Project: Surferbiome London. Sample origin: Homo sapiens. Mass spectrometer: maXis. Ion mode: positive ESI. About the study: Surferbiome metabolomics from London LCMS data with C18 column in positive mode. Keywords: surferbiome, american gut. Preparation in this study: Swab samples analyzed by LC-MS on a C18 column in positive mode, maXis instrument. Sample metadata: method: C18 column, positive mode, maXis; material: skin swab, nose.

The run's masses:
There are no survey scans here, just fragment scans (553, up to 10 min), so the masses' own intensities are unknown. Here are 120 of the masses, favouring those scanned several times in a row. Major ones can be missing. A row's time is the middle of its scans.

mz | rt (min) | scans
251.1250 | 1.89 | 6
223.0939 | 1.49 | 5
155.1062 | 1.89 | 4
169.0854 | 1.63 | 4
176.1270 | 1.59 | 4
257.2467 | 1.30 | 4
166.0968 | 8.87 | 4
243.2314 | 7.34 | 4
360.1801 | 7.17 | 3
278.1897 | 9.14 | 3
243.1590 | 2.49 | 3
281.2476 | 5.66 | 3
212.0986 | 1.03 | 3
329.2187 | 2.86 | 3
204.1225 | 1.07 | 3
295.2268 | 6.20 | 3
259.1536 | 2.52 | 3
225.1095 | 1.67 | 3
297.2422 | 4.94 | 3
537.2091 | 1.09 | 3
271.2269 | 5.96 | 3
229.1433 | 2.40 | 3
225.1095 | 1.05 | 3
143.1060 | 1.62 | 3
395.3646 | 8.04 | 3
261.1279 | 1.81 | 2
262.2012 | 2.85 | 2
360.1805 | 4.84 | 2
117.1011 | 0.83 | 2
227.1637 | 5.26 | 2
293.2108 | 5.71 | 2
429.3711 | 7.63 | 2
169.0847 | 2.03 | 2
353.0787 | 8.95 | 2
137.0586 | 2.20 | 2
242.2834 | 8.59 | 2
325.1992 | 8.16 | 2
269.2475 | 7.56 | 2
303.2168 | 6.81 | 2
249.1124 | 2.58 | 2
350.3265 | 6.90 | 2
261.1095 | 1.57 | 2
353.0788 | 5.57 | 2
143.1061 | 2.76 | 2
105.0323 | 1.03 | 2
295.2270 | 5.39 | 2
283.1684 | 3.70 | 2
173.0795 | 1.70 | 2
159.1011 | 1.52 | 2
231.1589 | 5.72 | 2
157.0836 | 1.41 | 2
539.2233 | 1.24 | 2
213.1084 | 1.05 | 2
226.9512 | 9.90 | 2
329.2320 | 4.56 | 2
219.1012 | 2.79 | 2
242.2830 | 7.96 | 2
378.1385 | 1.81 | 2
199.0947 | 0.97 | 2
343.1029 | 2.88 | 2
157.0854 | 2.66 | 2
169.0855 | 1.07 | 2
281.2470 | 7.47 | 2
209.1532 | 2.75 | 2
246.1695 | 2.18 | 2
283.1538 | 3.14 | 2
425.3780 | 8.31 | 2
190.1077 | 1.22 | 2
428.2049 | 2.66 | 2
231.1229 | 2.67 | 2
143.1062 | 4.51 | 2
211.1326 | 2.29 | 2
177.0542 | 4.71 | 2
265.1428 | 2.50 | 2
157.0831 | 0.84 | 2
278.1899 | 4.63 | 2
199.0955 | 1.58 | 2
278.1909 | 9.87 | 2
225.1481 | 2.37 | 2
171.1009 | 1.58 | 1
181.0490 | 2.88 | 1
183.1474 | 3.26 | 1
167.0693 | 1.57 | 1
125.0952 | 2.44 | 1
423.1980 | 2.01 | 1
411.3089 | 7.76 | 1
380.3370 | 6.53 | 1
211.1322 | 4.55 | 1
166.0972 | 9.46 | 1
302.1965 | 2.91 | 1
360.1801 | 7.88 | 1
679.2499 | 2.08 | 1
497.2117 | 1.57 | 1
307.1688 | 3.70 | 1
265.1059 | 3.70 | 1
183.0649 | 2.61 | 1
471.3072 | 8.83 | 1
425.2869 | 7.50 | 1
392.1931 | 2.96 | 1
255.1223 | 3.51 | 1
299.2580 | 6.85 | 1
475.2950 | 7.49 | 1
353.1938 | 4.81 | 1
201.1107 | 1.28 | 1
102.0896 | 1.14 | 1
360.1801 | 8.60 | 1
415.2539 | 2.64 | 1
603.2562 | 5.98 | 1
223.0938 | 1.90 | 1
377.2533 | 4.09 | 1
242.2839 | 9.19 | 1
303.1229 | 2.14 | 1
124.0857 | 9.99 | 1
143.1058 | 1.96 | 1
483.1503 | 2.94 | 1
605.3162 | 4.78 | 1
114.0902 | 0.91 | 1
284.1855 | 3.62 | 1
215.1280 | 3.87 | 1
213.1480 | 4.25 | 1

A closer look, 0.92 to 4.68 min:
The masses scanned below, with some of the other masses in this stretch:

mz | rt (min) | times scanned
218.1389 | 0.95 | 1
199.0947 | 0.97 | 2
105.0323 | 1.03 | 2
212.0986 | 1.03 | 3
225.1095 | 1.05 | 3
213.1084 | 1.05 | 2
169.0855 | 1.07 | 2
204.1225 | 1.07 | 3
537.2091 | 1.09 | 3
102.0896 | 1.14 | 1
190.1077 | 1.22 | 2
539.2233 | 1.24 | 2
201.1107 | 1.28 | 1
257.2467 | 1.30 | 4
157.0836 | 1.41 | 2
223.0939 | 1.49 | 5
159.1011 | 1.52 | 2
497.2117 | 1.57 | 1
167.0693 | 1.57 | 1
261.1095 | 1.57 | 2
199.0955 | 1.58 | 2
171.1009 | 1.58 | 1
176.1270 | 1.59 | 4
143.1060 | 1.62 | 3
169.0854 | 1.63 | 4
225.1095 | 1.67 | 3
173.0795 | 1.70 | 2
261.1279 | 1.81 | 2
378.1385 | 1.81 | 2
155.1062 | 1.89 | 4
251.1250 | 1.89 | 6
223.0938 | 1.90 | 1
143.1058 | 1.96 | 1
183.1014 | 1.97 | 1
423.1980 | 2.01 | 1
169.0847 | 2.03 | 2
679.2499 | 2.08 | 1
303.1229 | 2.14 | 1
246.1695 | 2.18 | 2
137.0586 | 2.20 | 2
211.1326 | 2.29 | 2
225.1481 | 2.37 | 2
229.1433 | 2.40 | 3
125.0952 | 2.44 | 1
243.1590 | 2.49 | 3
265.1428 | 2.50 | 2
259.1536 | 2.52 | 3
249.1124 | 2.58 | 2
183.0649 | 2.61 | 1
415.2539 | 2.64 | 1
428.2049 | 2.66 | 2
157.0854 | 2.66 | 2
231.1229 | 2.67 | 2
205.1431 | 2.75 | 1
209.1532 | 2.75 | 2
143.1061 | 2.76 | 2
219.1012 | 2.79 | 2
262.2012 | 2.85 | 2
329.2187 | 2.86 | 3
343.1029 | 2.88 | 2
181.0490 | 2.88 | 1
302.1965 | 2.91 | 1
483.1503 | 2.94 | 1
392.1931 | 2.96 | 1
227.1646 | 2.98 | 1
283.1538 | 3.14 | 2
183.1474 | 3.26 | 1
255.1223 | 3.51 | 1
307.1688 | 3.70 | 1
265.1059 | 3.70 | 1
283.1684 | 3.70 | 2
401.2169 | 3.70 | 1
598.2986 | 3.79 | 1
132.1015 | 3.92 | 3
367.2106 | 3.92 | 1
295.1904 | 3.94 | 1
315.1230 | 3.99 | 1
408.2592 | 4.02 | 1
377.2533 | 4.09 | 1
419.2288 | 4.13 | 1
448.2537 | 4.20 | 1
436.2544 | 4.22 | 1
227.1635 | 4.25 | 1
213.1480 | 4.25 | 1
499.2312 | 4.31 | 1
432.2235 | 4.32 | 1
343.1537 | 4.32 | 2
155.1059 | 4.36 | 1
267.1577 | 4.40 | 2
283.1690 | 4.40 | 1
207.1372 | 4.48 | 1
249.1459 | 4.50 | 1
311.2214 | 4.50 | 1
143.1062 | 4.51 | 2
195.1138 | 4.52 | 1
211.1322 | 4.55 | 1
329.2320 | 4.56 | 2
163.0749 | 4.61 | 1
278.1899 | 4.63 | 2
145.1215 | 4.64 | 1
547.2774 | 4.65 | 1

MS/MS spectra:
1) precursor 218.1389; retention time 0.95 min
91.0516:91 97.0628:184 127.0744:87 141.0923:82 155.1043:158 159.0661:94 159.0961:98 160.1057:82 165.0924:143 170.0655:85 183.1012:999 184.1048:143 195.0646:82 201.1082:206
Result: Composition C10H20NO4+; not identified further. (p = 1.00).
Assigned peaks:
- 183.1012 = C10H15O3+ (H2O + NH3 lost)
- 127.0744 = C7H11O2+ (C3H9NO2 lost)

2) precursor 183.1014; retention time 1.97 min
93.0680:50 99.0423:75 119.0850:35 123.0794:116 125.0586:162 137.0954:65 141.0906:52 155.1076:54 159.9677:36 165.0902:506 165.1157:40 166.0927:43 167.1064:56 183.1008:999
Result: Composition C10H15O3+; not identified further. Possibly formed in the source. (p = 1.00).
Assigned peaks:
- 183.1008 = C10H15O3+ precursor
- 165.0902 = C10H13O2+ (H2O lost)
- 141.0906 = C8H13O2+ (C2H2O lost)
- 137.0954 = C9H13O+ (CH2O2 lost)
- 125.0586 = C7H9O2+ (C3H6O lost)
- 123.0794 = C8H11O+ (C2H4O2 lost)
- 119.0850 = C9H11+ (CH2O2 + H2O lost)

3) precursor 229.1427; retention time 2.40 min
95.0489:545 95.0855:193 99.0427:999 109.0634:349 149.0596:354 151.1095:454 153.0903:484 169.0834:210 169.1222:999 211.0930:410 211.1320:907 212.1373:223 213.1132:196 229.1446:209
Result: Ion C12H21O4+, likely [M+H]+ of C12H20O4; structure open. (p = 0.94).
Assigned peaks:
- 229.1446 = C12H21O4+ precursor
- 211.1320 = C12H19O3+ (H2O lost)
- 169.1222 = C10H17O2+ (C2H4O2 lost)
- 153.0903 = C9H13O2+ (C3H8O2 lost)
- 149.0596 = C9H9O2+
- 109.0634 = C7H9O+ (C5H12O3 lost)
- 99.0427 = C5H7O2+ (C7H14O2 lost)
- 95.0855 = C7H11+ (C5H10O4 lost)
- 95.0489 = C6H7O+ (C6H14O3 lost)

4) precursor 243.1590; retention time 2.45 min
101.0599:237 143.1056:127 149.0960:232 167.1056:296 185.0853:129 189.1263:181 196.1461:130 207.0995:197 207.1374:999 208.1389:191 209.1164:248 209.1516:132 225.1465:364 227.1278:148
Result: Best ion formula, uncertain: C13H23O4+. (p = 0.81).
Assigned peaks:
- 227.1278 = C12H19O4+ (CH4 lost)
- 225.1465 = C13H21O3+ (H2O lost)
- 209.1164 = C12H17O3+
- 207.1374 = C13H19O2+ (2 H2O lost)
- 189.1263 = C13H17O+ (3 H2O lost)
- 167.1056 = C10H15O2+ (C3H8O2 lost)
- 149.0960 = C10H13O+
- 143.1056 = C8H15O2+ (C5H8O2 lost)
- 101.0599 = C5H9O2+ (C8H14O2 lost)

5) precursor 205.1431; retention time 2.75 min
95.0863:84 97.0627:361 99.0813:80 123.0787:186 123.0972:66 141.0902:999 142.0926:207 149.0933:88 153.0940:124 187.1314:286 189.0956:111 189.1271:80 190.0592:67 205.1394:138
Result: Composition C10H21O4+; not identified further. (p = 0.95).
Assigned peaks:
- 187.1314 = C10H19O3+ (H2O lost)
- 141.0902 = C8H13O2+

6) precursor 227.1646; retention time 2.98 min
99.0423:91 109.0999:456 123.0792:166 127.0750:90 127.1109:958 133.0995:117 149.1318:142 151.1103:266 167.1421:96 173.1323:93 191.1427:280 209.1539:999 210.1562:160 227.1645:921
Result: Composition C13H23O3+; not identified further. (p = 1.00).
Assigned peaks:
- 227.1645 = C13H23O3+ precursor
- 209.1539 = C13H21O2+ (H2O lost)
- 191.1427 = C13H19O+ (2 H2O lost)
- 173.1323 = C13H17+ (3 H2O lost)
- 167.1421 = C11H19O+ (C2H4O2 lost)
- 151.1103 = C10H15O+ (C3H8O2 lost)
- 149.1318 = C11H17+ (C2H6O3 lost)
- 127.1109 = C8H15O+ (C5H8O2 lost)
- 127.0750 = C7H11O2+ (C6H12O lost)
- 123.0792 = C8H11O+ (C5H12O2 lost)
- 109.0999 = C8H13+ (C5H10O3 lost)

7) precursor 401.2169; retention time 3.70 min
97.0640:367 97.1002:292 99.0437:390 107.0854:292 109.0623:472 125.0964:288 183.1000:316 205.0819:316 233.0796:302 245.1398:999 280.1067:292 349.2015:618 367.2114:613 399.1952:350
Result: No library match. No formula scored well. Fragments with one fitting formula: 125.0964 C8H13O+, 107.0854 C8H11+, 97.1002 C7H13+.

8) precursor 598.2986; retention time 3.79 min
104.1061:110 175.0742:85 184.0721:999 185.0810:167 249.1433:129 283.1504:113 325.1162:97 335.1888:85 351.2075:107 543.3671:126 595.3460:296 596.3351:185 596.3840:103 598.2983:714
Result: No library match. No formula scored well. Fragments with one fitting formula: 104.1061 C5H14NO+.

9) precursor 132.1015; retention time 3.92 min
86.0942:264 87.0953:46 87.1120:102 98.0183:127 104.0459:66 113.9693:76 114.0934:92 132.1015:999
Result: Composition C6H14NO2+; not identified further.

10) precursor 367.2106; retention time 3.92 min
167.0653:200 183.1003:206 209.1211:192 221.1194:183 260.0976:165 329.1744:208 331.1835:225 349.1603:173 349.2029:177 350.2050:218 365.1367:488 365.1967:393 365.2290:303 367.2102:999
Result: Best ion formula, uncertain: C18H32NaO6+. This spectrum alone may not be enough to confirm it. Some main peaks are unassigned, so the spectrum may be mixed.

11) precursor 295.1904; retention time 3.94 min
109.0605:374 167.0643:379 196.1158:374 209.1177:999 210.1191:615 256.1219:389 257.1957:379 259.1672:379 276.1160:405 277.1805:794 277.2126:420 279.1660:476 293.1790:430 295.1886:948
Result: Best ion formula, uncertain: C17H27O4+. Some main peaks are unassigned, so the spectrum may be mixed.

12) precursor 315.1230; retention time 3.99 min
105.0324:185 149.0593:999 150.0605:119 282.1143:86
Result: Best ion formula, uncertain: C18H19O5+. This ion alone may not settle the call. (p = 0.62).
Assigned peaks:
- 149.0593 = C9H9O2+ (C9H10O3 lost)
- 105.0324 = C7H5O+

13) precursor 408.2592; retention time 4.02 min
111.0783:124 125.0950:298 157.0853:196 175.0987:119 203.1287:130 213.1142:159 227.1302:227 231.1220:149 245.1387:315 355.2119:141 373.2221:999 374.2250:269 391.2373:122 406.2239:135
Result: Best ion formula, uncertain: C19H38NO8+. This ion alone may not settle the call. (p = 0.54).
Assigned peaks:
- 373.2221 = C19H33O7+ (H2O + NH3 lost)
- 355.2119 = C19H31O6+ (2 H2O + NH3 lost)
- 245.1387 = C12H21O5+ (C7H17NO3 lost)
- 231.1220 = C11H19O5+ (C8H19NO3 lost)
- 213.1142 = C14H15NO+•
- 203.1287 = C13H17NO+•
- 175.0987 = C11H13NO+•
- 157.0853 = C8H13O3+
- 125.0950 = C8H13O+

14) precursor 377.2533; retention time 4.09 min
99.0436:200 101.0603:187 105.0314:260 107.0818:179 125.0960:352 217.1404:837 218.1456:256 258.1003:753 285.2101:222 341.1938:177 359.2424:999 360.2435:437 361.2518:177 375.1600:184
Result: Composition C19H37O7+; not identified further. A better scan would help confirm this. Some main peaks are unassigned, so the spectrum may be mixed.

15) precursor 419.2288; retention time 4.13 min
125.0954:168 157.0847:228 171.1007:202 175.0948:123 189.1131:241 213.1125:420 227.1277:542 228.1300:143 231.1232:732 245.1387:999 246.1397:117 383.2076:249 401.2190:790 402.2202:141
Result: Best ion formula, uncertain: C20H35O9+.
Assigned peaks:
- 245.1387 = C12H21O5+ (C8H14O4 lost)
- 231.1232 = C11H19O5+ (C9H16O4 lost)
- 227.1277 = C12H19O4+ (C8H16O5 lost)
- 213.1125 = C11H17O4+
- 175.0948 = C8H15O4+
- 171.1007 = C9H15O3+
- 157.0847 = C8H13O3+
- 125.0954 = C8H13O+

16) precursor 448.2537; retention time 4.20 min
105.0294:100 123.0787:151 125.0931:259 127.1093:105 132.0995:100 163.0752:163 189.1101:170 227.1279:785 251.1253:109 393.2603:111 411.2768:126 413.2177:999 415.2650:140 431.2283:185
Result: Best ion formula, uncertain: C21H38NO9+. This ion alone may not settle the call. (p = 0.61).
Assigned peaks:
- 431.2283 = C21H35O9+ (NH3 lost)
- 413.2177 = C21H33O8+ (H2O + NH3 lost)
- 227.1279 = C12H19O4+
- 163.0752 = C10H11O2+

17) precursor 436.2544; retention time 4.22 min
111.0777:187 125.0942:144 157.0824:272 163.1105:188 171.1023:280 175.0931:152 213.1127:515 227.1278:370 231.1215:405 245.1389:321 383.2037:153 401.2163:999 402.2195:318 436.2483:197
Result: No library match. No formula scored well. Precursor loses H2O + NH3 to 401.2163.

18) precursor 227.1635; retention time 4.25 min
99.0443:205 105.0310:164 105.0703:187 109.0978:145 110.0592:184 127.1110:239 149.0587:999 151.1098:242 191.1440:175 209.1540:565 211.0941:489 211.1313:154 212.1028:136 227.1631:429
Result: Composition C13H23O3+; not identified further. A better scan would help confirm this. Some main peaks are unassigned, so the spectrum may be mixed.

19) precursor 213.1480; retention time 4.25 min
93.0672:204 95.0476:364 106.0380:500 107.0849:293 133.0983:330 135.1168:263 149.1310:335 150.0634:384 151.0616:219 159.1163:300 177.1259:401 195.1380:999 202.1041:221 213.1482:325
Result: Composition C12H21O3+; not identified further. Some main peaks are unassigned, so the spectrum may be mixed.

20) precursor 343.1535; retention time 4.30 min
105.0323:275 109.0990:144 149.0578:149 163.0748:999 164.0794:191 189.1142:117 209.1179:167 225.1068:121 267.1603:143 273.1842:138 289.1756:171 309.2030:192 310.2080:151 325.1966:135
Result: Best ion formula, uncertain: C20H23O5+.

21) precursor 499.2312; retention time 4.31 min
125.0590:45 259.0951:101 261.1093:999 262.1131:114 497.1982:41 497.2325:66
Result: Composition C26H36NaO8+; not identified further. (p = 0.94).
Assigned peaks:
- 261.1093 = C13H18NaO4+
- 259.0951 = C15H15O4+
- 125.0590 = C7H9O2+

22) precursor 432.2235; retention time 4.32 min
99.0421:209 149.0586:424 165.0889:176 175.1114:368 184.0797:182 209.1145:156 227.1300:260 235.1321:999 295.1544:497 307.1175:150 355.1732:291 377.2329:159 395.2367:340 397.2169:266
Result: Best ion formula, uncertain: C20H34NO9+. A better scan would help confirm this.

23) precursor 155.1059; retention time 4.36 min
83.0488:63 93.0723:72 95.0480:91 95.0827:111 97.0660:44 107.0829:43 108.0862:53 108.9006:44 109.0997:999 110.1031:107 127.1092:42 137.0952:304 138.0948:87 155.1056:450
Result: Best ion formula, uncertain: C9H15O2+. A better scan would help confirm this.

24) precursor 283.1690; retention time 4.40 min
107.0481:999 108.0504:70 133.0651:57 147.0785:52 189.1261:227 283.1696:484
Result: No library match. Tentative formulas, best first: C19H23O2+, score 0.84. If right, neutral C19H22O2, [M+H]+. Assuming C19H23O2+: fragment formulas: 189.1261 C13H17O+, 133.0651 C9H9O+, 107.0481 C7H7O+.

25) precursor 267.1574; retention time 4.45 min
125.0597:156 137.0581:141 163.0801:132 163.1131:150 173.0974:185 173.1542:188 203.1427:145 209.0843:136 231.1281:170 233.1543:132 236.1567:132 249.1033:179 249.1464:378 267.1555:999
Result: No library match. No formula scored well. Precursor loses H2O to 249.1464. Fragments with one fitting formula: 125.0597 C7H9O2+.

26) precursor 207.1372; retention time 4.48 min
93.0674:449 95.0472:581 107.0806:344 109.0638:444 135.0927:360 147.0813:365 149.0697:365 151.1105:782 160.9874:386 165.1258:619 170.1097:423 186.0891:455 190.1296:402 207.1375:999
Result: Best ion formula, uncertain: C13H19O2+. A better scan would help confirm this. Some main peaks are unassigned, so the spectrum may be mixed.

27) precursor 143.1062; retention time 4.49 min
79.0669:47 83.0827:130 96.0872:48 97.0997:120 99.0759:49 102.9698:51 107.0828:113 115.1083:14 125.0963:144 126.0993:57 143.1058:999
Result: Best ion formula, uncertain: C8H15O2+. A better scan would help confirm this.

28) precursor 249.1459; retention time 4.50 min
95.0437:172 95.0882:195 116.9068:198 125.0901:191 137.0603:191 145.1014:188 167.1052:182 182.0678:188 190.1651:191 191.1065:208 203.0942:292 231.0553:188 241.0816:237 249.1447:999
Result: Best ion formula, uncertain: C13H22NaO3+. This ion alone may not settle the call. Some main peaks are unassigned, so the spectrum may be mixed.

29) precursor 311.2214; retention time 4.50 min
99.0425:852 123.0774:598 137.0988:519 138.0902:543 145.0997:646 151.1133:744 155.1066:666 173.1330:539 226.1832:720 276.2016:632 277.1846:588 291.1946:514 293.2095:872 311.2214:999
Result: Best ion formula, uncertain: C18H31O4+. Some main peaks are unassigned, so the spectrum may be mixed.

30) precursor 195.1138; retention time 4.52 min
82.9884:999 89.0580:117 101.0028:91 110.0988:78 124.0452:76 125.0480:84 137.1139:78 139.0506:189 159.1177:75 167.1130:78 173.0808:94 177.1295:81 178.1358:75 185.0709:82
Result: Best ion formula, uncertain: C8H20O3P+. This spectrum alone may not be enough to confirm it. (p = 0.62).
Assigned peaks:
- 139.0506 = C4H12O3P+ (C4H8 lost)
- 82.9884 = H4O3P+ (C8H16 lost)

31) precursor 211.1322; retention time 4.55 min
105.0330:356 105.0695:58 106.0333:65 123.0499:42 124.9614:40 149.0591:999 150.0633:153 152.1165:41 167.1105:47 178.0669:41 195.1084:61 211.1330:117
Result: Composition C12H19O3+; not identified further. A better scan would help confirm this. (p = 0.95).
Assigned peaks:
- 211.1330 = C12H19O3+ precursor
- 149.0591 = C9H9O2+
- 105.0695 = C8H9+ (C4H10O3 lost)
- 105.0330 = C7H5O+

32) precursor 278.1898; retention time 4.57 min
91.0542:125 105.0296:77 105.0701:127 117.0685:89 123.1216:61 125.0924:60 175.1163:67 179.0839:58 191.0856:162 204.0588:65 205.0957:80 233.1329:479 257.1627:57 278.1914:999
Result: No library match. Tentative formulas, best first: C20H24N+, score 0.65. If right, neutral C20H23N, [M+H]+. Assuming C20H24N+: assigned product ions: 233.1329 C18H17+, 191.0856 C15H11+, 179.0839 C14H11+, 117.0685 C9H9+, 105.0701 C8H9+, 91.0542 C7H7+.

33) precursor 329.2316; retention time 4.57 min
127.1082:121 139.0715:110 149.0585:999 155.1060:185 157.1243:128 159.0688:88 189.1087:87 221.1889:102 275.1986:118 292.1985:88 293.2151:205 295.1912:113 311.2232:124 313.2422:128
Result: Best ion formula, uncertain: C18H33O5+. (p = 0.57).
Assigned peaks:
- 275.1986 = C18H27O2+ (3 H2O lost)
- 221.1889 = C15H25O+ (C3H8O4 lost)
- 155.1060 = C9H15O2+ (C9H18O3 lost)
- 149.0585 = C9H9O2+

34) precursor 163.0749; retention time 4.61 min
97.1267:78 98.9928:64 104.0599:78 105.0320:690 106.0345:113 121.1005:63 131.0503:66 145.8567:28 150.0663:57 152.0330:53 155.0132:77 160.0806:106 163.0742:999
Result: Composition C10H11O2+; not identified further. A better scan would help confirm this.

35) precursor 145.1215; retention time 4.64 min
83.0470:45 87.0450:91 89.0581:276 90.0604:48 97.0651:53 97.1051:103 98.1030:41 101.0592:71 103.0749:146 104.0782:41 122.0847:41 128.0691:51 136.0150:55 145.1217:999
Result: Composition C8H17O2+; not identified further. A better scan would help confirm this.

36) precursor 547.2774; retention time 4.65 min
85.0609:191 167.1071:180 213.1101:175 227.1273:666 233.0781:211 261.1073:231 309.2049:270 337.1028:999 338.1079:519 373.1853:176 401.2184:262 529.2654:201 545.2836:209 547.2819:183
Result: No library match. Tentative formulas, best first: C25H44N2O9P+, score 0.23. Precursor loses H2O to 529.2654, C6H10O4 to 401.2184.

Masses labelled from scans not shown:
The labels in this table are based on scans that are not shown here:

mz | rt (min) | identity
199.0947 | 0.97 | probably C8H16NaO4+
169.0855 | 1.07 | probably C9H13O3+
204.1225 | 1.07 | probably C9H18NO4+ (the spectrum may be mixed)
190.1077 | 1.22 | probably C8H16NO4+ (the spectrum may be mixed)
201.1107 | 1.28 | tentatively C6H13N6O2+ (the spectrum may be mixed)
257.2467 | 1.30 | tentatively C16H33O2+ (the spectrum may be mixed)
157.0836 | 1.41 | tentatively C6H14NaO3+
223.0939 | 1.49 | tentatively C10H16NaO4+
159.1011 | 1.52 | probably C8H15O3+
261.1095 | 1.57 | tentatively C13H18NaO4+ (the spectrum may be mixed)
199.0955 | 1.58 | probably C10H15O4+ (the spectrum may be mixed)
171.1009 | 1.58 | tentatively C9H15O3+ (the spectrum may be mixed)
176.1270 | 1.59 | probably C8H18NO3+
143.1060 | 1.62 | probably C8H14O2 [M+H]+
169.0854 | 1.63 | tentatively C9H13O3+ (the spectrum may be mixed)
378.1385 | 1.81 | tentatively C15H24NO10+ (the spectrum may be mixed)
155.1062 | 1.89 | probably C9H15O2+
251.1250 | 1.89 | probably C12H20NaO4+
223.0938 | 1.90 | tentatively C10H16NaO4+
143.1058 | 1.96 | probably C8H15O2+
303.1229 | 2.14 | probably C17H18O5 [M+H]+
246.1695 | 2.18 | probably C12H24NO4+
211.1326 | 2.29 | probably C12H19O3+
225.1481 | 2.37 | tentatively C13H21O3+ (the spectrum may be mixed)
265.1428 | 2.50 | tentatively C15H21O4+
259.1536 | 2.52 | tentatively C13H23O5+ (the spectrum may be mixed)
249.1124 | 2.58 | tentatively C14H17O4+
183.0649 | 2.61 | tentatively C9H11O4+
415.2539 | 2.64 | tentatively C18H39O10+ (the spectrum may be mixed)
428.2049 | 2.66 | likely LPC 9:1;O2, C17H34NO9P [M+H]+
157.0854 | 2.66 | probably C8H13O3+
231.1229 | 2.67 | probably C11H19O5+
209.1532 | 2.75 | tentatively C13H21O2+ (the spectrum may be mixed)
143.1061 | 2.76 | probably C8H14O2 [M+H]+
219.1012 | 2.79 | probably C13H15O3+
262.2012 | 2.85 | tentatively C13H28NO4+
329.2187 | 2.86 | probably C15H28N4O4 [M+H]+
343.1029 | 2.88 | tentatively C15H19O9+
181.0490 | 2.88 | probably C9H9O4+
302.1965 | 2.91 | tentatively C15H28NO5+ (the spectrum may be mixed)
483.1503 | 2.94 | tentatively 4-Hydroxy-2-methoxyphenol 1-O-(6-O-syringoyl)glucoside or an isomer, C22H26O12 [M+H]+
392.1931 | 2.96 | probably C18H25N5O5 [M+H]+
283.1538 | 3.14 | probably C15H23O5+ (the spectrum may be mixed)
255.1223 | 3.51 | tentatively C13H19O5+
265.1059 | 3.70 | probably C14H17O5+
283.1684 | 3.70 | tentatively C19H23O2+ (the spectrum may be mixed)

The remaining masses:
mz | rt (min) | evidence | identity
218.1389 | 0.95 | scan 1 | C10H20NO4+
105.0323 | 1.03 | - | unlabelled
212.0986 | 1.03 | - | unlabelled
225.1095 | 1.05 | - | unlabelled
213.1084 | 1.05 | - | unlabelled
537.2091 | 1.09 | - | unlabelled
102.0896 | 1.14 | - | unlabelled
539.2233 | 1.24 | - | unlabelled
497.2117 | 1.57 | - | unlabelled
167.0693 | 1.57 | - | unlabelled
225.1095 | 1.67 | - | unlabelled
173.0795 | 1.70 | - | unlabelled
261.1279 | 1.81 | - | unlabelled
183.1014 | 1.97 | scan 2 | C10H15O3+
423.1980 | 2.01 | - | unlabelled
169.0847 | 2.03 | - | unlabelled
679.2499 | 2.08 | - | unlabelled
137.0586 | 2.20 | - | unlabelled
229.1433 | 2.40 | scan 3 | probably C12H20O4 [M+H]+
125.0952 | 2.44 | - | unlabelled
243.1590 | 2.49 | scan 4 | tentatively C13H23O4+
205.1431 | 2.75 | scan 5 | C10H21O4+
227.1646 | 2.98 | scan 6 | C13H23O3+
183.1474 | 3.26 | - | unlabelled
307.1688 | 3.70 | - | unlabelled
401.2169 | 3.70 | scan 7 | unlabelled
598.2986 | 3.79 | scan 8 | unlabelled
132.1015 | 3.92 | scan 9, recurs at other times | probably C6H14NO2+ (perhaps background, or a peak's tail)
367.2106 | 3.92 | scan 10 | tentatively C18H32NaO6+ (the spectrum may be mixed)
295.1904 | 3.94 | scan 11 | tentatively C17H27O4+ (the spectrum may be mixed)
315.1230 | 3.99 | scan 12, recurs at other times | tentatively C18H19O5+ (perhaps background, or a peak's tail)
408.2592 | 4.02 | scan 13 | tentatively C19H38NO8+
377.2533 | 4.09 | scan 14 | probably C19H37O7+ (the spectrum may be mixed)
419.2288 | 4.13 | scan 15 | tentatively C20H35O9+
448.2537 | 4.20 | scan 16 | tentatively C21H38NO9+
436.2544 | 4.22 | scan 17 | unlabelled
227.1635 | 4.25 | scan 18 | probably C13H23O3+ (the spectrum may be mixed)
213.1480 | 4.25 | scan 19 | probably C12H21O3+ (the spectrum may be mixed)
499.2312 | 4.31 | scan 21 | C26H36NaO8+
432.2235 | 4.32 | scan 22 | tentatively C20H34NO9+
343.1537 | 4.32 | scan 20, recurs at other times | tentatively C20H23O5+ (perhaps background, or a peak's tail)
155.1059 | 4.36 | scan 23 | tentatively C9H15O2+
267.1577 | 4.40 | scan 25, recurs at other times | unlabelled (perhaps background, or a peak's tail)
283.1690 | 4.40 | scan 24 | unlabelled
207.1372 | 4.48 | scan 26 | tentatively C13H19O2+ (the spectrum may be mixed)
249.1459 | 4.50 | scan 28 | tentatively C13H22NaO3+ (the spectrum may be mixed)
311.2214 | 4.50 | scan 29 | tentatively C18H31O4+ (the spectrum may be mixed)
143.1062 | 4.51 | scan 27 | tentatively C8H15O2+
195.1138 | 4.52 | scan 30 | tentatively C8H20O3P+
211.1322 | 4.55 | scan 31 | probably C12H19O3+
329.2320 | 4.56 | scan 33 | tentatively C18H33O5+
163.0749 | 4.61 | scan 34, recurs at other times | probably C10H11O2+ (perhaps background, or a peak's tail)
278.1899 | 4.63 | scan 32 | unlabelled
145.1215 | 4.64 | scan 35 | probably C8H17O2+
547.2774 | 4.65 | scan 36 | unlabelled